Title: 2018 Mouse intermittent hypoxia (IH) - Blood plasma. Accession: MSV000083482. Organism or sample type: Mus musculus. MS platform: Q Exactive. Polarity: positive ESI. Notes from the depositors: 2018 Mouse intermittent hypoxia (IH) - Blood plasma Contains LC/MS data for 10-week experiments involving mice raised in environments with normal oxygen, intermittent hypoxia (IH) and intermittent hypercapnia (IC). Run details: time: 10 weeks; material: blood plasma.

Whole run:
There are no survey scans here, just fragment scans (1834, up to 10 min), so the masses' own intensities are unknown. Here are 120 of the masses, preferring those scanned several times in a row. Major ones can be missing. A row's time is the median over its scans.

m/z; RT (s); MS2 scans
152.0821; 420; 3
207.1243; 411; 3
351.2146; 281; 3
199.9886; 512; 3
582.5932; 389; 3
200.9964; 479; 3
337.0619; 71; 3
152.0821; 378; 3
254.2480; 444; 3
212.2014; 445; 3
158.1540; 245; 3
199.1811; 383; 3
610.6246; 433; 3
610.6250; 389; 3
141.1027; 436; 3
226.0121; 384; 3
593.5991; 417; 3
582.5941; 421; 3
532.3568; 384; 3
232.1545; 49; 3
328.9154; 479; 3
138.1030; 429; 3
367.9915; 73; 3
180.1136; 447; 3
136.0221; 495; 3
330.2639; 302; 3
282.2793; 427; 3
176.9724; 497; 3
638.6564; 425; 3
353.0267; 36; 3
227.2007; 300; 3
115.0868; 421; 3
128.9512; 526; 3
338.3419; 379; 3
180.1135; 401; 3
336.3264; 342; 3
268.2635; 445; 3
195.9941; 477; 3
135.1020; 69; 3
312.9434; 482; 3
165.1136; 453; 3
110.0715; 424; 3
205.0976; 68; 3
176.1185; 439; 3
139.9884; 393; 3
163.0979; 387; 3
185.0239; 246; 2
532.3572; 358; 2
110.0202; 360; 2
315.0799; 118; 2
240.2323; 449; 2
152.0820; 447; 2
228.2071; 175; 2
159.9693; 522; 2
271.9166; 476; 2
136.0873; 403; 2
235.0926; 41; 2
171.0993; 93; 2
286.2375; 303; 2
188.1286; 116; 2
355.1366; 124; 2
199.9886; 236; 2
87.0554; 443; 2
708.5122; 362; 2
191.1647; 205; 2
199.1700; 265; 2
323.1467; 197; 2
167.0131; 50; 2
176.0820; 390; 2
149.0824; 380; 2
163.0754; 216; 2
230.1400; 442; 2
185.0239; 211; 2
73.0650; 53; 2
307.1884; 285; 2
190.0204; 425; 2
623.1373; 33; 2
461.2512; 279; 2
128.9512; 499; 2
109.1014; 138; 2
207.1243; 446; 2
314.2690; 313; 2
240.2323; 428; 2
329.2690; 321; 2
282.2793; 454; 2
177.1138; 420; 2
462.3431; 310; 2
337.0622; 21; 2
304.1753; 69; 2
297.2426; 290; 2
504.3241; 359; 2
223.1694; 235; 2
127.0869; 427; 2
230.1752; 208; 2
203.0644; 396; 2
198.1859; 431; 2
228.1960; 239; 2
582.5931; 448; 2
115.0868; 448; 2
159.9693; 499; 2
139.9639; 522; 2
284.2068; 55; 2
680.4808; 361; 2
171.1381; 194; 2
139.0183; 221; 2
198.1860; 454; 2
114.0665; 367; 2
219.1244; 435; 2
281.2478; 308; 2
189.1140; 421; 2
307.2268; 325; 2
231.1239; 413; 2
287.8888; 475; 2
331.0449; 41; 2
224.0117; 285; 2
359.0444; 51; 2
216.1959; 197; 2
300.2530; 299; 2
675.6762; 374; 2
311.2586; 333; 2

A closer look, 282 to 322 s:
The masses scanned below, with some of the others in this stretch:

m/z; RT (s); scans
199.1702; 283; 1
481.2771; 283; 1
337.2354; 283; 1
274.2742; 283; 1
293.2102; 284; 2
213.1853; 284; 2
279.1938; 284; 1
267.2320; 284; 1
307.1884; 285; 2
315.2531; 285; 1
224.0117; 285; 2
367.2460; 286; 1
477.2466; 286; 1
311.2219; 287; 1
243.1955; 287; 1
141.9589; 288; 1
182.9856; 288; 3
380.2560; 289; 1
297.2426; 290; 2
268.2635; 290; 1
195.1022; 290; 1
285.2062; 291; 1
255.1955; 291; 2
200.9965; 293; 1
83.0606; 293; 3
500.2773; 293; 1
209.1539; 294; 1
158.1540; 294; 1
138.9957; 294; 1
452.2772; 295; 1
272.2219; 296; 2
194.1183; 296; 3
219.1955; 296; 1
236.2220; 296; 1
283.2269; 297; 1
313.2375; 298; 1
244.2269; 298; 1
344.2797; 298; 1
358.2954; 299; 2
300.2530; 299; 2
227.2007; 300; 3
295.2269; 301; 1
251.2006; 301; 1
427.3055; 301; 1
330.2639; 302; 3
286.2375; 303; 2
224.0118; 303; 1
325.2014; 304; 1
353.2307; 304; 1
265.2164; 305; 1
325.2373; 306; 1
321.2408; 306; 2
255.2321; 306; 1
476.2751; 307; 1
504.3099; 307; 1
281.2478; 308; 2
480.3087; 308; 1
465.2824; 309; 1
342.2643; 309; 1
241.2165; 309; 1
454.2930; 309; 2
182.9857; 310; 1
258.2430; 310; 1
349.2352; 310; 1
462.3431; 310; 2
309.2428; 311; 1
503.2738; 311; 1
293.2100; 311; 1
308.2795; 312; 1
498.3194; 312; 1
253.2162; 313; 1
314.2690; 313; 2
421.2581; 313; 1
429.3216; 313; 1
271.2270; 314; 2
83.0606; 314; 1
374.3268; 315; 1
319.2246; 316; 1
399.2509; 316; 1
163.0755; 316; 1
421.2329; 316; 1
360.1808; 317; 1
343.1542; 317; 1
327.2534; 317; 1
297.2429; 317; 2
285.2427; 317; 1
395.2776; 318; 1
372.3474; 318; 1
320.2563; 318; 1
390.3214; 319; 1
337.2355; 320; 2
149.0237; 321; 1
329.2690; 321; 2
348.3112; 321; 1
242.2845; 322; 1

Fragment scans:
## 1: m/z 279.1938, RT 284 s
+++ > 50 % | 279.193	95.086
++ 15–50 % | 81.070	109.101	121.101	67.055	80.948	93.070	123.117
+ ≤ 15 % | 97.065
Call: Best ion formula, uncertain: C15H28NaO3+.
Peaks:
m/z 279.193 C15H28NaO3+ (precursor)
m/z 123.117 C9H15+
m/z 121.101 C9H13+
m/z 109.101 C8H13+
m/z 97.065 C6H9O+
m/z 95.086 C7H11+
m/z 93.070 C7H9+
m/z 81.070 C6H9+
m/z 67.055 C5H7+

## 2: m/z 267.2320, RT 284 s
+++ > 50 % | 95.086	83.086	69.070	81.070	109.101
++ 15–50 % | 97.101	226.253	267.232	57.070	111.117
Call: Ion formula C17H31O2+; adduct and structure open.
Peaks:
m/z 267.232 C17H31O2+ (precursor)
m/z 111.117 C8H15+
m/z 109.101 C8H13+
m/z 97.101 C7H13+
m/z 95.086 C7H11+
m/z 83.086 C6H11+
m/z 81.070 C6H9+
m/z 69.070 C5H9+
m/z 57.070 C4H9+

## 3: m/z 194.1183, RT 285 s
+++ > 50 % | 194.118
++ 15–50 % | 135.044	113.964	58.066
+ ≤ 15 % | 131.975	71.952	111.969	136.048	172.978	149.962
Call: Tentatively (4-carboxyphenyl)methyl-trimethylazanium, C[N+](C)(C)Cc1ccc(C(=O)O)cc1 (C11H16NO2, [M]+).
Structure candidates for C11H16NO2 [M]+, most likely first:
(4-carboxyphenyl)methyl-trimethylazanium, C[N+](C)(C)Cc1ccc(C(=O)O)cc1: 59%
none of these: 41%
Peaks:
m/z 194.118 C11H16NO2+ (precursor)
m/z 135.044 C8H7O2+ (C3H9N lost)
m/z 58.066 C3H8N+

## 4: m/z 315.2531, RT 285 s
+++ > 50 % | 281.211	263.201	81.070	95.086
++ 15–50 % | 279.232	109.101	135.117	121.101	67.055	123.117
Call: Ion formula C18H35O4+; adduct and structure open.
Peaks:
m/z 281.211 C17H29O3+
m/z 279.232 C18H31O2+ (2 H2O lost)
m/z 263.201 C17H27O2+
m/z 135.117 C10H15+
m/z 123.117 C9H15+
m/z 121.101 C9H13+
m/z 109.101 C8H13+
m/z 95.086 C7H11+
m/z 81.070 C6H9+
m/z 67.055 C5H7+

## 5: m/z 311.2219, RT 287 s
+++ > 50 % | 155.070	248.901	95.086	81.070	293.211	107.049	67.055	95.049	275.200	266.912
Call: Ion formula C18H31O4+; adduct and structure open.
Peaks:
m/z 293.211 C18H29O3+ (H2O lost)
m/z 275.200 C18H27O2+ (2 H2O lost)
m/z 155.070 C8H11O3+
m/z 107.049 C7H7O+
m/z 95.086 C7H11+
m/z 95.049 C6H7O+
m/z 81.070 C6H9+
m/z 67.055 C5H7+

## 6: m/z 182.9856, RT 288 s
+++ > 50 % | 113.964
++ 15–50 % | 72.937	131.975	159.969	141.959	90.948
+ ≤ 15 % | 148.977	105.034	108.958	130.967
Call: Likely inorganic or metal-containing ion.

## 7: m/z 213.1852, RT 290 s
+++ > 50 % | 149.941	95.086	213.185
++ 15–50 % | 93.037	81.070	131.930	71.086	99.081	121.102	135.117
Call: Likely formula C13H24O2 ([M+H]+, ion C13H25O2+).
Peaks:
m/z 213.185 C13H25O2+ (precursor)
m/z 135.117 C10H15+
m/z 99.081 C6H11O+
m/z 95.086 C7H11+
m/z 81.070 C6H9+
m/z 71.086 C5H11+

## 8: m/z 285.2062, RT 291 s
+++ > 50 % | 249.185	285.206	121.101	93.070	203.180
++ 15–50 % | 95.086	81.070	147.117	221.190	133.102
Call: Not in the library, but it fragments like Neodihydroprotolichesterinic acid (CC1C(=O)OC(CCCCCCCCCC(C)(C)C)C1C(=O)O) offset by -42.0470 = -C3H6. That gives C16H28O4 ([M+H]+). The link is tentative.
Peaks:
m/z 285.206 C16H29O4+ (precursor)
m/z 249.185 C16H25O2+ (2 H2O lost)
m/z 221.190 C15H25O+ (CH2O2 + H2O lost)
m/z 203.180 C15H23+
m/z 147.117 C11H15+
m/z 133.102 C10H13+
m/z 121.101 C9H13+
m/z 95.086 C7H11+
m/z 93.070 C7H9+
m/z 81.070 C6H9+

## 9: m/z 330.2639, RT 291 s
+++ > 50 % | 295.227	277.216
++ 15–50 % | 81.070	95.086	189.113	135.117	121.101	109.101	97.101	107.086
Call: Likely formula C18H32O4 ([M+NH4]+, ion C18H36NO4+). This scan alone may not settle the call.
Peaks:
m/z 295.227 C18H31O3+ (H2O + NH3 lost)
m/z 277.216 C18H29O2+ (2 H2O + NH3 lost)
m/z 189.113 C9H17O4+
m/z 135.117 C10H15+
m/z 121.101 C9H13+
m/z 109.101 C8H13+
m/z 107.086 C8H11+
m/z 97.101 C7H13+
m/z 95.086 C7H11+
m/z 81.070 C6H9+

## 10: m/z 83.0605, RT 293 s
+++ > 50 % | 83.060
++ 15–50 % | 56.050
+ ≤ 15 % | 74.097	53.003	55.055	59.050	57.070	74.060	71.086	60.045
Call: Likely formula C4H6N2 ([M+H]+, ion C4H7N2+).

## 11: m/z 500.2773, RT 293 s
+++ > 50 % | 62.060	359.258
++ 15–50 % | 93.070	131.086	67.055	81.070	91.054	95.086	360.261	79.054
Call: LPE 20:5, C25H42NO7P, [M+H]+; lysophosphatidylethanolamine by its class-specific fragments.
Peaks:
m/z 359.258 C23H35O3+
m/z 131.086 C10H11+
m/z 95.086 C7H11+
m/z 93.070 C7H9+
m/z 91.054 C7H7+
m/z 81.070 C6H9+
m/z 79.054 C6H7+
m/z 67.055 C5H7+
m/z 62.060 C2H8NO+

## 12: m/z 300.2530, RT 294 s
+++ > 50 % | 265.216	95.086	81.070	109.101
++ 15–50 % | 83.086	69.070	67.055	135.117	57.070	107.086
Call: Likely formula C17H30O3 ([M+NH4]+, ion C17H34NO3+).
Peaks:
m/z 265.216 C17H29O2+ (H2O + NH3 lost)
m/z 135.117 C10H15+
m/z 109.101 C8H13+
m/z 107.086 C8H11+
m/z 95.086 C7H11+
m/z 83.086 C6H11+
m/z 81.070 C6H9+
m/z 69.070 C5H9+
m/z 67.055 C5H7+
m/z 57.070 C4H9+

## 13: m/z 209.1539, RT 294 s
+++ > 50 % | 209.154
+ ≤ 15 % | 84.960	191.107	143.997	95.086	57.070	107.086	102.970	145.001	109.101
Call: Best ion formula, uncertain: C13H21O2+.

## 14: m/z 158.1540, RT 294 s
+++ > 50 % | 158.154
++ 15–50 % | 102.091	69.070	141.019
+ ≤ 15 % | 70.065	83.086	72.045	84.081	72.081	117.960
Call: Likely formula C9H19NO ([M+H]+, ion C9H20NO+).
Peaks:
m/z 158.154 C9H20NO+ (precursor)
m/z 102.091 C5H12NO+ (C4H8 lost)
m/z 84.081 C5H10N+ (C4H10O lost)
m/z 83.086 C6H11+ (C3H9NO lost)
m/z 72.081 C4H10N+ (C5H10O lost)
m/z 72.045 C3H6NO+ (C6H14 lost)
m/z 70.065 C4H8N+ (C5H12O lost)
m/z 69.070 C5H9+ (C4H11NO lost)

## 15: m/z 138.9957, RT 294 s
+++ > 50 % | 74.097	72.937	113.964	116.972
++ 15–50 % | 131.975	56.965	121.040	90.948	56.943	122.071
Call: No confident match or formula.

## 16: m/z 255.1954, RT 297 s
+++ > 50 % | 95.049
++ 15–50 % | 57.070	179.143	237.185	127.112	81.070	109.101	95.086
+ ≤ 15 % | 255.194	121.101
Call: Likely formula C15H26O3 ([M+H]+, ion C15H27O3+).
Peaks:
m/z 255.194 C15H27O3+ (precursor)
m/z 237.185 C15H25O2+ (H2O lost)
m/z 179.143 C12H19O+ (C3H8O2 lost)
m/z 127.112 C8H15O+
m/z 121.101 C9H13+
m/z 109.101 C8H13+
m/z 95.086 C7H11+
m/z 95.049 C6H7O+
m/z 81.070 C6H9+
m/z 57.070 C4H9+

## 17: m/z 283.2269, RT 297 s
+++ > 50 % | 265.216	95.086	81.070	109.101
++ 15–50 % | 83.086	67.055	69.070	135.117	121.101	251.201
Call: Comes out with scan 12, and together they fit one molecule, C17H30O3, as [M+NH4]+ there and [M+H]+ here. The ion is then C17H31O3+.
Peaks:
m/z 265.216 C17H29O2+ (H2O lost)
m/z 135.117 C10H15+
m/z 121.101 C9H13+
m/z 109.101 C8H13+
m/z 95.086 C7H11+
m/z 83.086 C6H11+
m/z 81.070 C6H9+
m/z 69.070 C5H9+
m/z 67.055 C5H7+

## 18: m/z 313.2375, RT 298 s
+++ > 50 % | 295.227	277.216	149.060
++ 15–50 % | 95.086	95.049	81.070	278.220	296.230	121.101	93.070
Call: Elutes with scan 9, and together they fit one molecule, C18H32O4, as [M+NH4]+ there and [M+H]+ here. Probably FA 18:2;O2, C18H32O4, as [M+H]+.
Peaks:
m/z 295.227 C18H31O3+ (H2O lost)
m/z 277.216 C18H29O2+ (2 H2O lost)
m/z 149.060 C9H9O2+
m/z 121.101 C9H13+
m/z 95.086 C7H11+
m/z 95.049 C6H7O+
m/z 93.070 C7H9+
m/z 81.070 C6H9+

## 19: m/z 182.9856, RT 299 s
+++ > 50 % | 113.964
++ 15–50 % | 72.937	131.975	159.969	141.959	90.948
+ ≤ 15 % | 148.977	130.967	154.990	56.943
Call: Likely inorganic or metal-containing ion.

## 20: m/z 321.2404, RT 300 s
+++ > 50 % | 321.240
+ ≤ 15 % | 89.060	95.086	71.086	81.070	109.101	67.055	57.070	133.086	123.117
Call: Best ion formula, uncertain: C18H34NaO3+.
Peaks:
m/z 321.240 C18H34NaO3+ (precursor)
m/z 123.117 C9H15+
m/z 109.101 C8H13+
m/z 95.086 C7H11+
m/z 81.070 C6H9+
m/z 71.086 C5H11+
m/z 67.055 C5H7+
m/z 57.070 C4H9+

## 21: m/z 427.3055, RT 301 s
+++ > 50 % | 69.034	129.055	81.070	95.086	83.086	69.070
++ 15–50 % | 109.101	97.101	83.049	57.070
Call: Ion formula C24H43O6+; adduct and structure open. Likely class: Fatty Acyls.
Peaks:
m/z 129.055 C6H9O3+
m/z 109.101 C8H13+
m/z 97.101 C7H13+
m/z 95.086 C7H11+
m/z 83.086 C6H11+
m/z 83.049 C5H7O+
m/z 81.070 C6H9+
m/z 69.070 C5H9+
m/z 69.034 C4H5O+
m/z 57.070 C4H9+

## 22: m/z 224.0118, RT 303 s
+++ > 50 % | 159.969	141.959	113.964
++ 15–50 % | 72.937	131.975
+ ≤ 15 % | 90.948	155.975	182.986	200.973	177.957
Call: Likely inorganic or metal-containing ion.

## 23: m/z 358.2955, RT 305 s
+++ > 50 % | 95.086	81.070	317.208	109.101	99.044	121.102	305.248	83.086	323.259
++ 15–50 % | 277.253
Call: Likely formula C20H36O4 ([M+NH4]+, ion C20H40NO4+).
Peaks:
m/z 323.259 C20H35O3+ (H2O + NH3 lost)
m/z 305.248 C20H33O2+ (2 H2O + NH3 lost)
m/z 277.253 C19H33O+
m/z 121.102 C9H13+
m/z 109.101 C8H13+
m/z 99.044 C5H7O2+
m/z 95.086 C7H11+
m/z 83.086 C6H11+
m/z 81.070 C6H9+

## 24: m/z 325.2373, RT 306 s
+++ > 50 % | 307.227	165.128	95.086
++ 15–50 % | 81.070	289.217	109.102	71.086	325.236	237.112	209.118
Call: Ion formula C19H33O4+; adduct and structure open.
Peaks:
m/z 325.236 C19H33O4+ (precursor)
m/z 307.227 C19H31O3+ (H2O lost)
m/z 289.217 C19H29O2+ (2 H2O lost)
m/z 209.118 C12H17O3+
m/z 165.128 C11H17O+
m/z 109.102 C8H13+
m/z 95.086 C7H11+
m/z 81.070 C6H9+
m/z 71.086 C5H11+

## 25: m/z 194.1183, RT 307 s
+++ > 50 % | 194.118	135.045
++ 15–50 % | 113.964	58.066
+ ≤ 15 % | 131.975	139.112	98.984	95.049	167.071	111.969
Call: Tentatively (4-carboxyphenyl)methyl-trimethylazanium, C[N+](C)(C)Cc1ccc(C(=O)O)cc1 (C11H16NO2, [M]+).
Structure candidates for C11H16NO2 [M]+, most likely first:
(4-carboxyphenyl)methyl-trimethylazanium, C[N+](C)(C)Cc1ccc(C(=O)O)cc1: 56%
none of these: 44%
Peaks:
m/z 194.118 C11H16NO2+ (precursor)
m/z 139.112 C9H15O+ (C2HNO lost)
m/z 135.045 C8H7O2+ (C3H9N lost)
m/z 95.049 C6H7O+ (C5H9NO lost)
m/z 58.066 C3H8N+

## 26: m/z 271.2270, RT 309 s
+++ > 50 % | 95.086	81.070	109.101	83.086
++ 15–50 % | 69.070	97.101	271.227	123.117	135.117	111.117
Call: Ion formula C16H31O3+; adduct and structure open. Likely class: Fatty Acyls.
Peaks:
m/z 271.227 C16H31O3+ (precursor)
m/z 135.117 C10H15+
m/z 123.117 C9H15+
m/z 111.117 C8H15+
m/z 109.101 C8H13+
m/z 97.101 C7H13+
m/z 95.086 C7H11+
m/z 83.086 C6H11+
m/z 81.070 C6H9+
m/z 69.070 C5H9+

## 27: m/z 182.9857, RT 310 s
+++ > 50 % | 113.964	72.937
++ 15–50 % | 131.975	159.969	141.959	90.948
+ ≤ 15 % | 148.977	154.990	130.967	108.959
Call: Likely inorganic or metal-containing ion.

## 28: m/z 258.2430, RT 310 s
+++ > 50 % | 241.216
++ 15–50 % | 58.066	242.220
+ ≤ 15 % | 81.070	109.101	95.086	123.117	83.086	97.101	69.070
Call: Level 3: related to the [M+H]+ ion of Heptadecanoyl Ethanolamide, CCCCCCCCCCCCCCCCC(=O)NCCO, with -C4H8 (-56.0626 Da). Likely C15H31NO2, observed as [M+H]+. The link is tentative.
Peaks:
m/z 241.216 C15H29O2+ (NH3 lost)
m/z 123.117 C9H15+
m/z 109.101 C8H13+
m/z 97.101 C7H13+
m/z 95.086 C7H11+
m/z 83.086 C6H11+
m/z 81.070 C6H9+
m/z 69.070 C5H9+

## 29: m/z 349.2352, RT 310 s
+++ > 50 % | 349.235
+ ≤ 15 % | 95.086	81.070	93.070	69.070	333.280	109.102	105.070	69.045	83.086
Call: Likely formula C19H34O4 ([M+Na]+, ion C19H34NaO4+).
Peaks:
m/z 349.235 C19H34NaO4+ (precursor)
m/z 109.102 C8H13+
m/z 105.070 C8H9+
m/z 95.086 C7H11+
m/z 93.070 C7H9+
m/z 83.086 C6H11+
m/z 81.070 C6H9+
m/z 69.070 C5H9+

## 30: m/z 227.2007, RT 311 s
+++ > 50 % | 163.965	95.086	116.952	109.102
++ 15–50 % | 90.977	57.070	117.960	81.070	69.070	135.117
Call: Likely formula C14H26O2 ([M+H]+, ion C14H27O2+).
Peaks:
m/z 109.102 C8H13+
m/z 95.086 C7H11+
m/z 81.070 C6H9+
m/z 69.070 C5H9+
m/z 57.070 C4H9+

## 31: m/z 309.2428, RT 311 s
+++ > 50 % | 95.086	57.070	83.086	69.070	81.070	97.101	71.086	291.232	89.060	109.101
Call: Ion formula C19H33O3+; adduct and structure open.
Peaks:
m/z 291.232 C19H31O2+ (H2O lost)
m/z 109.101 C8H13+
m/z 97.101 C7H13+
m/z 95.086 C7H11+
m/z 83.086 C6H11+
m/z 81.070 C6H9+
m/z 71.086 C5H11+
m/z 69.070 C5H9+
m/z 57.070 C4H9+

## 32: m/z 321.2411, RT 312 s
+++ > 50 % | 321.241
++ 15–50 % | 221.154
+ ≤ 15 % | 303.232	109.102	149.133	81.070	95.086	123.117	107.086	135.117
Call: Losses from the precursor: H2O to 303.232. Small ions: 149.133 C11H17+, 135.117 C10H15+, 123.117 C9H15+, 109.102 C8H13+, 107.086 C8H11+, 95.086 C7H11+, 81.070 C6H9+.

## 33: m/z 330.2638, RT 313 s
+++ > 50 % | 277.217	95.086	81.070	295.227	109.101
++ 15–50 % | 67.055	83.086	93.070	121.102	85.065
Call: This mass peaks at the same time as that of scan 18, and together they fit one molecule, C18H32O4, as [M+H]+ there and [M+NH4]+ here. So this ion is probably C18H36NO4+.
Peaks:
m/z 295.227 C18H31O3+ (H2O + NH3 lost)
m/z 277.217 C18H29O2+ (2 H2O + NH3 lost)
m/z 121.102 C9H13+
m/z 109.101 C8H13+
m/z 95.086 C7H11+
m/z 93.070 C7H9+
m/z 83.086 C6H11+
m/z 81.070 C6H9+
m/z 67.055 C5H7+

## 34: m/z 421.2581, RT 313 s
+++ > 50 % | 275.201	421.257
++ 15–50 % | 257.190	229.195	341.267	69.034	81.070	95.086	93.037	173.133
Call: Candidate ion formulas, none certain: C24H37O6+ 0.58. Assuming C24H37O6+: peaks explained: 275.201 C18H27O2+, 257.190 C18H25O+, 229.195 C17H25+, 173.133 C13H17+, 95.086 C7H11+, 81.070 C6H9+, 69.034 C4H5O+. Losses from the precursor: C6H10O4 to 275.201.

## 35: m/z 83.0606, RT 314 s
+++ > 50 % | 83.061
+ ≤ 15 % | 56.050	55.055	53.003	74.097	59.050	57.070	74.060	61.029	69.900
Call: Ion formula C4H7N2+; adduct and structure open. Possibly formed in the source.

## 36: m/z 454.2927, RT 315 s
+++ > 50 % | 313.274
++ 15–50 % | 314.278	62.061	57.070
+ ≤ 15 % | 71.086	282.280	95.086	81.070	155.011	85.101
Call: LPE 16:0, C21H44NO7P, [M+H]+; lysophosphatidylethanolamine by its class-specific fragments. The spectrum gives chain length, not branching or attachment site.
Peaks:
m/z 313.274 C19H37O3+
m/z 282.280 C18H36NO+
m/z 155.011 C3H8O5P+
m/z 95.086 C7H11+
m/z 85.101 C6H13+
m/z 81.070 C6H9+
m/z 71.086 C5H11+
m/z 62.061 C2H8NO+
m/z 57.070 C4H9+

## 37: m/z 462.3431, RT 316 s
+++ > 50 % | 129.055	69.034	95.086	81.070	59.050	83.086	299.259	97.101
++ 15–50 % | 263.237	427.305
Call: Likely formula C24H44O7 ([M+NH4]+, ion C24H48NO7+).
Structure candidates for C24H44O7 [M+NH4]+, most likely first:
9-(5-carboxypentanoyloxy)-10-hydroxyoctadecanoic acid, CCCCCCCCC(O)C(CCCCCCCC(=O)O)OC(=O)CCCCC(=O)O: 6%
CCCCCCCCC1OC1CCCCCCCC(=O)OCC(O)C1OCC(O)C1O (in silico): 4%
CCCCCCCCC1OC1CCCCCCCC(=O)OC(CO)C1OCC(O)C1O (in silico): 3%
none of these: 87%
Peaks:
m/z 427.305 C24H43O6+ (H2O + NH3 lost)
m/z 299.259 C18H35O3+
m/z 129.055 C6H9O3+
m/z 97.101 C7H13+
m/z 95.086 C7H11+
m/z 83.086 C6H11+
m/z 81.070 C6H9+
m/z 69.034 C4H5O+
m/z 59.050 C3H7O+

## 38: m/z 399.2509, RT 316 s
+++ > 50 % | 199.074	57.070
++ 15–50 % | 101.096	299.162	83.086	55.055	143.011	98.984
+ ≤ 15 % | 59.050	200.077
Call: Best structure, with high confidence: Tri(butoxyethyl)phosphate, CCCCOCCOP(=O)(OCCOCCCC)OCCOCCCC (C18H39O7P, [M+H]+). Likely class: Organic phosphoric acids and derivatives.
Structure candidates for C18H39O7P [M+H]+, most likely first:
Tri(butoxyethyl)phosphate, CCCCOCCOP(=O)(OCCOCCCC)OCCOCCCC: 97%
none of these: 3%
Peaks:
m/z 299.162 C12H28O6P+
m/z 199.074 C6H16O5P+
m/z 143.011 C2H8O5P+
m/z 101.096 C6H13O+
m/z 98.984 H4O4P+
m/z 83.086 C6H11+
m/z 59.050 C3H7O+
m/z 57.070 C4H9+
m/z 55.055 C4H7+

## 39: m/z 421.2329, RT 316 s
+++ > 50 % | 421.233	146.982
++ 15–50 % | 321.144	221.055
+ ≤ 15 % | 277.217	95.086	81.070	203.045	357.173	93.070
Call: [M+Na]+ of C18H39O7P, probably Tri(butoxyethyl)phosphate, CCCCOCCOP(=O)(OCCOCCCC)OCCOCCCC. Likely class: Organic phosphoric acids and derivatives.
Structure candidates for C18H39O7P [M+Na]+, most likely first:
Tri(butoxyethyl)phosphate, CCCCOCCOP(=O)(OCCOCCCC)OCCOCCCC: 78%
tris(6-hydroxyhexyl) phosphate, O=P(OCCCCCCO)(OCCCCCCO)OCCCCCCO: 6%
tris[2-(2-methylpropoxy)ethyl] phosphate, CC(C)COCCOP(=O)(OCCOCC(C)C)OCCOCC(C)C: 3%
none of these: 13%
Peaks:
m/z 421.233 C18H39NaO7P+ (precursor)
m/z 321.144 C12H27NaO6P+
m/z 221.055 C6H15NaO5P+
m/z 203.045 C6H13NaO4P+
m/z 146.982 C2H5NaO4P+
m/z 95.086 C7H11+
m/z 93.070 C7H9+
m/z 81.070 C6H9+

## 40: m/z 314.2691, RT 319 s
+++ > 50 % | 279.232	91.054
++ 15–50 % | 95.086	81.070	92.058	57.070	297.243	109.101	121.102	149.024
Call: Ion formula C18H36NO3+; adduct and structure open.
Peaks:
m/z 297.243 C18H33O3+ (NH3 lost)
m/z 279.232 C18H31O2+ (H2O + NH3 lost)
m/z 121.102 C9H13+
m/z 109.101 C8H13+
m/z 95.086 C7H11+
m/z 91.054 C7H7+
m/z 81.070 C6H9+
m/z 57.070 C4H9+

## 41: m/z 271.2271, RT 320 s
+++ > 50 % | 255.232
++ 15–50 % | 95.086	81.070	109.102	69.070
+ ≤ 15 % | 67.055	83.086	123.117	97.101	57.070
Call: Likely formula C16H30O3 ([M+H]+, ion C16H31O3+). Likely class: Fatty Acyls. This scan alone may not settle the call.
Peaks:
m/z 123.117 C9H15+
m/z 109.102 C8H13+
m/z 97.101 C7H13+
m/z 95.086 C7H11+
m/z 83.086 C6H11+
m/z 81.070 C6H9+
m/z 69.070 C5H9+
m/z 67.055 C5H7+
m/z 57.070 C4H9+

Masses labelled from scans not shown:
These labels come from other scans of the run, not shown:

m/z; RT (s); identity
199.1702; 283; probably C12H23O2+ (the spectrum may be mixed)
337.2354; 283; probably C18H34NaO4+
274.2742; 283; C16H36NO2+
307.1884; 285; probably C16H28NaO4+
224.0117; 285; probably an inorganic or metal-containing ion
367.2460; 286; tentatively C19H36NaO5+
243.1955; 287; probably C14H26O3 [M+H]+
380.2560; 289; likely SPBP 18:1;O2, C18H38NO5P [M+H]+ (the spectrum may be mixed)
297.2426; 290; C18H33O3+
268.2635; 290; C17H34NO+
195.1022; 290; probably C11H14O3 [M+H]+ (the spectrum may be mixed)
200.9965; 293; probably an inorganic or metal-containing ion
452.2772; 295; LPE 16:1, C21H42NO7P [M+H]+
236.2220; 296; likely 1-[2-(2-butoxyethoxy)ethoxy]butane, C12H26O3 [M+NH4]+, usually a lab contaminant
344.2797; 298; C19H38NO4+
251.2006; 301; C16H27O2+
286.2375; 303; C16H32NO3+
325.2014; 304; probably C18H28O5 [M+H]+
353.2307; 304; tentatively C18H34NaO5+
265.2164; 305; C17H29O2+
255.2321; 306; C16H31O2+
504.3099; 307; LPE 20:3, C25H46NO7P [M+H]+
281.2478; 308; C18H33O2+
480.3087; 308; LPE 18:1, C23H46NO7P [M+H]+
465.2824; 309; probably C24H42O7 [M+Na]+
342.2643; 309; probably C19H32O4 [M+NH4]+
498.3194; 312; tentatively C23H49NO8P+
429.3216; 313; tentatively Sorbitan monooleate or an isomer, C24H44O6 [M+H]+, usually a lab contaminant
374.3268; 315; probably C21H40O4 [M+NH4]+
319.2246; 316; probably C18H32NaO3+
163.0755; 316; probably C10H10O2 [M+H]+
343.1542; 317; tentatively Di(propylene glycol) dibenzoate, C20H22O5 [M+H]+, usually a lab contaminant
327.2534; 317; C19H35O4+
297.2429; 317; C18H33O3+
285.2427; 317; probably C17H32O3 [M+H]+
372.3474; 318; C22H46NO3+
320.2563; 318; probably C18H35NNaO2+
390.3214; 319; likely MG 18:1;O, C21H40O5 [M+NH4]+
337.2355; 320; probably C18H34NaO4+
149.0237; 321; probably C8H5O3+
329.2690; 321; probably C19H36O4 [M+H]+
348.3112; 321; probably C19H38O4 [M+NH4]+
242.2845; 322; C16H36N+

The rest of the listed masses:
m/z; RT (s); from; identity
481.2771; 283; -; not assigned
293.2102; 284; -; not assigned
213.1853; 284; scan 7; probably C13H24O2 [M+H]+
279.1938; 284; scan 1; tentatively C15H28NaO3+
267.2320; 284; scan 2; C17H31O2+
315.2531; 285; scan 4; C18H35O4+
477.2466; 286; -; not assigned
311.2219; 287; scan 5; C18H31O4+
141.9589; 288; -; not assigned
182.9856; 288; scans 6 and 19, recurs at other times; probably an inorganic or metal-containing ion (perhaps background, or a peak's tail)
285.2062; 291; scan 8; probably C16H28O4 [M+H]+
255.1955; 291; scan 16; probably C15H26O3 [M+H]+
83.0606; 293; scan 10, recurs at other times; probably C4H6N2 [M+H]+ (perhaps background, or a peak's tail)
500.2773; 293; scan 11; LPE 20:5, C25H42NO7P [M+H]+
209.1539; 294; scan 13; tentatively C13H21O2+
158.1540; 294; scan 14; probably C9H19NO [M+H]+
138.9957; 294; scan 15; not assigned
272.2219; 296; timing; probably [M+NH4]+ of the molecule that gives 255.1955 (C15H26O3)
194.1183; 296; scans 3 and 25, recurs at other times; tentatively (4-carboxyphenyl)methyl-trimethylazanium, C11H16NO2 [M]+, usually a lab contaminant (perhaps background, or a peak's tail)
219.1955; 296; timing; probably [M+H]+ of the molecule that gives 236.2220 (likely 1-[2-(2-butoxyethoxy)ethoxy]butane), usually a lab contaminant
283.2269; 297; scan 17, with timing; probably [M+H]+ of the molecule that gives 300.2530 (C17H30O3)
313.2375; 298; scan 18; likely FA 18:2;O2, C18H32O4 [M+H]+
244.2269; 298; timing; probably [M+NH4]+ of the molecule that gives 227.2007 (C14H26O2)
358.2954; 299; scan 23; probably C20H36O4 [M+NH4]+
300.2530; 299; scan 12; probably C17H30O3 [M+NH4]+
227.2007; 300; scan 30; probably C14H26O2 [M+H]+
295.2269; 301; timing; probably [M+H-H2O]+ of the molecule that gives 313.2375 (likely FA 18:2;O2)
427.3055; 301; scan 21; C24H43O6+
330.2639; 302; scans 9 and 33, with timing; probably [M+NH4]+ of the molecule that gives 313.2375 (likely FA 18:2;O2)
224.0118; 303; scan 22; probably an inorganic or metal-containing ion
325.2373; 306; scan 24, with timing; probably [M+H]+ of the molecule that gives 342.2643 (C19H32O4)
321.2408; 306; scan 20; tentatively C18H34NaO3+
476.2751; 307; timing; probably [M+Na]+ of the molecule that gives 454.2930 (LPE 16:0)
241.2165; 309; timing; probably [M+H-NH3]+ of the molecule that gives 258.2430 (C15H31NO2)
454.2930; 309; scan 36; LPE 16:0, C21H44NO7P [M+H]+
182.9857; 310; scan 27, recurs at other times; probably an inorganic or metal-containing ion (perhaps background, or a peak's tail)
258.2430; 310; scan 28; probably C15H31NO2 [M+H]+
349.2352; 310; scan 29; probably C19H34O4 [M+Na]+
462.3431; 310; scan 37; probably C24H44O7 [M+NH4]+
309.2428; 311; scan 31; C19H33O3+
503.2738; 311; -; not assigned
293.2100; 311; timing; probably [M+Na]+ of the molecule that gives 271.2270 (C16H30O3)
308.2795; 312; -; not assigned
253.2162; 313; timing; probably [M+H-H2O]+ of the molecule that gives 271.2270 (C16H30O3)
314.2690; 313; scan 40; C18H36NO3+
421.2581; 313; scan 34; not assigned
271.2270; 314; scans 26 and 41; probably C16H30O3 [M+H]+
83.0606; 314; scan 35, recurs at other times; probably C4H7N2+ (perhaps background, or a peak's tail)
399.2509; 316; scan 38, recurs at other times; Tri(butoxyethyl)phosphate, C18H39O7P [M+H]+, usually a lab contaminant (perhaps background, or a peak's tail)
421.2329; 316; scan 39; likely Tri(butoxyethyl)phosphate, C18H39O7P [M+Na]+, usually a lab contaminant
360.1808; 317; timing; probably [M+NH4]+ of the molecule that gives 343.1542 (tentatively Di(propylene glycol) dibenzoate), usually a lab contaminant
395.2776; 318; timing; probably [M+Na]+ of the molecule that gives 390.3214 (likely MG 18:1;O)

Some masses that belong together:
- At 291 s, 2 masses probably come from one molecule, C15H26O3: 255.1955 [M+H]+ and 272.2219 [M+NH4]+.
- At 296 s, 2 masses probably come from one molecule, likely 1-[2-(2-butoxyethoxy)ethoxy]butane (C12H26O3), usually a lab contaminant: 236.2220 [M+NH4]+ and 219.1955 [M+H]+.
- At 298 s, 3 masses probably come from one molecule, likely FA 18:2;O2 (C18H32O4): 313.2375 [M+H]+, 330.2639 [M+NH4]+ and 295.2269 [M+H-H2O]+.
- At 299 s, 2 masses probably come from one molecule, C17H30O3: 300.2530 [M+NH4]+ and 283.2269 [M+H]+.
- At 300 s, 2 masses probably come from one molecule, C14H26O2: 227.2007 [M+H]+ and 244.2269 [M+NH4]+.
- At 309 s, 2 masses probably come from one molecule, C19H32O4: 342.2643 [M+NH4]+ and 325.2373 [M+H]+.
- At 309 s, 2 masses probably come from one molecule, LPE 16:0 (C21H44NO7P): 454.2930 [M+H]+ and 476.2751 [M+Na]+.
- At 310 s, 2 masses probably come from one molecule, C15H31NO2: 258.2430 [M+H]+ and 241.2165 [M+H-NH3]+.
- At 314 s, 3 masses probably come from one molecule, C16H30O3: 271.2270 [M+H]+, 293.2100 [M+Na]+ and 253.2162 [M+H-H2O]+.
- At 317 s, 2 masses probably come from one molecule, tentatively Di(propylene glycol) dibenzoate (C20H22O5), usually a lab contaminant: 343.1542 [M+H]+ and 360.1808 [M+NH4]+.
- At 319 s, 2 masses probably come from one molecule, likely MG 18:1;O (C21H40O5): 390.3214 [M+NH4]+ and 395.2776 [M+Na]+.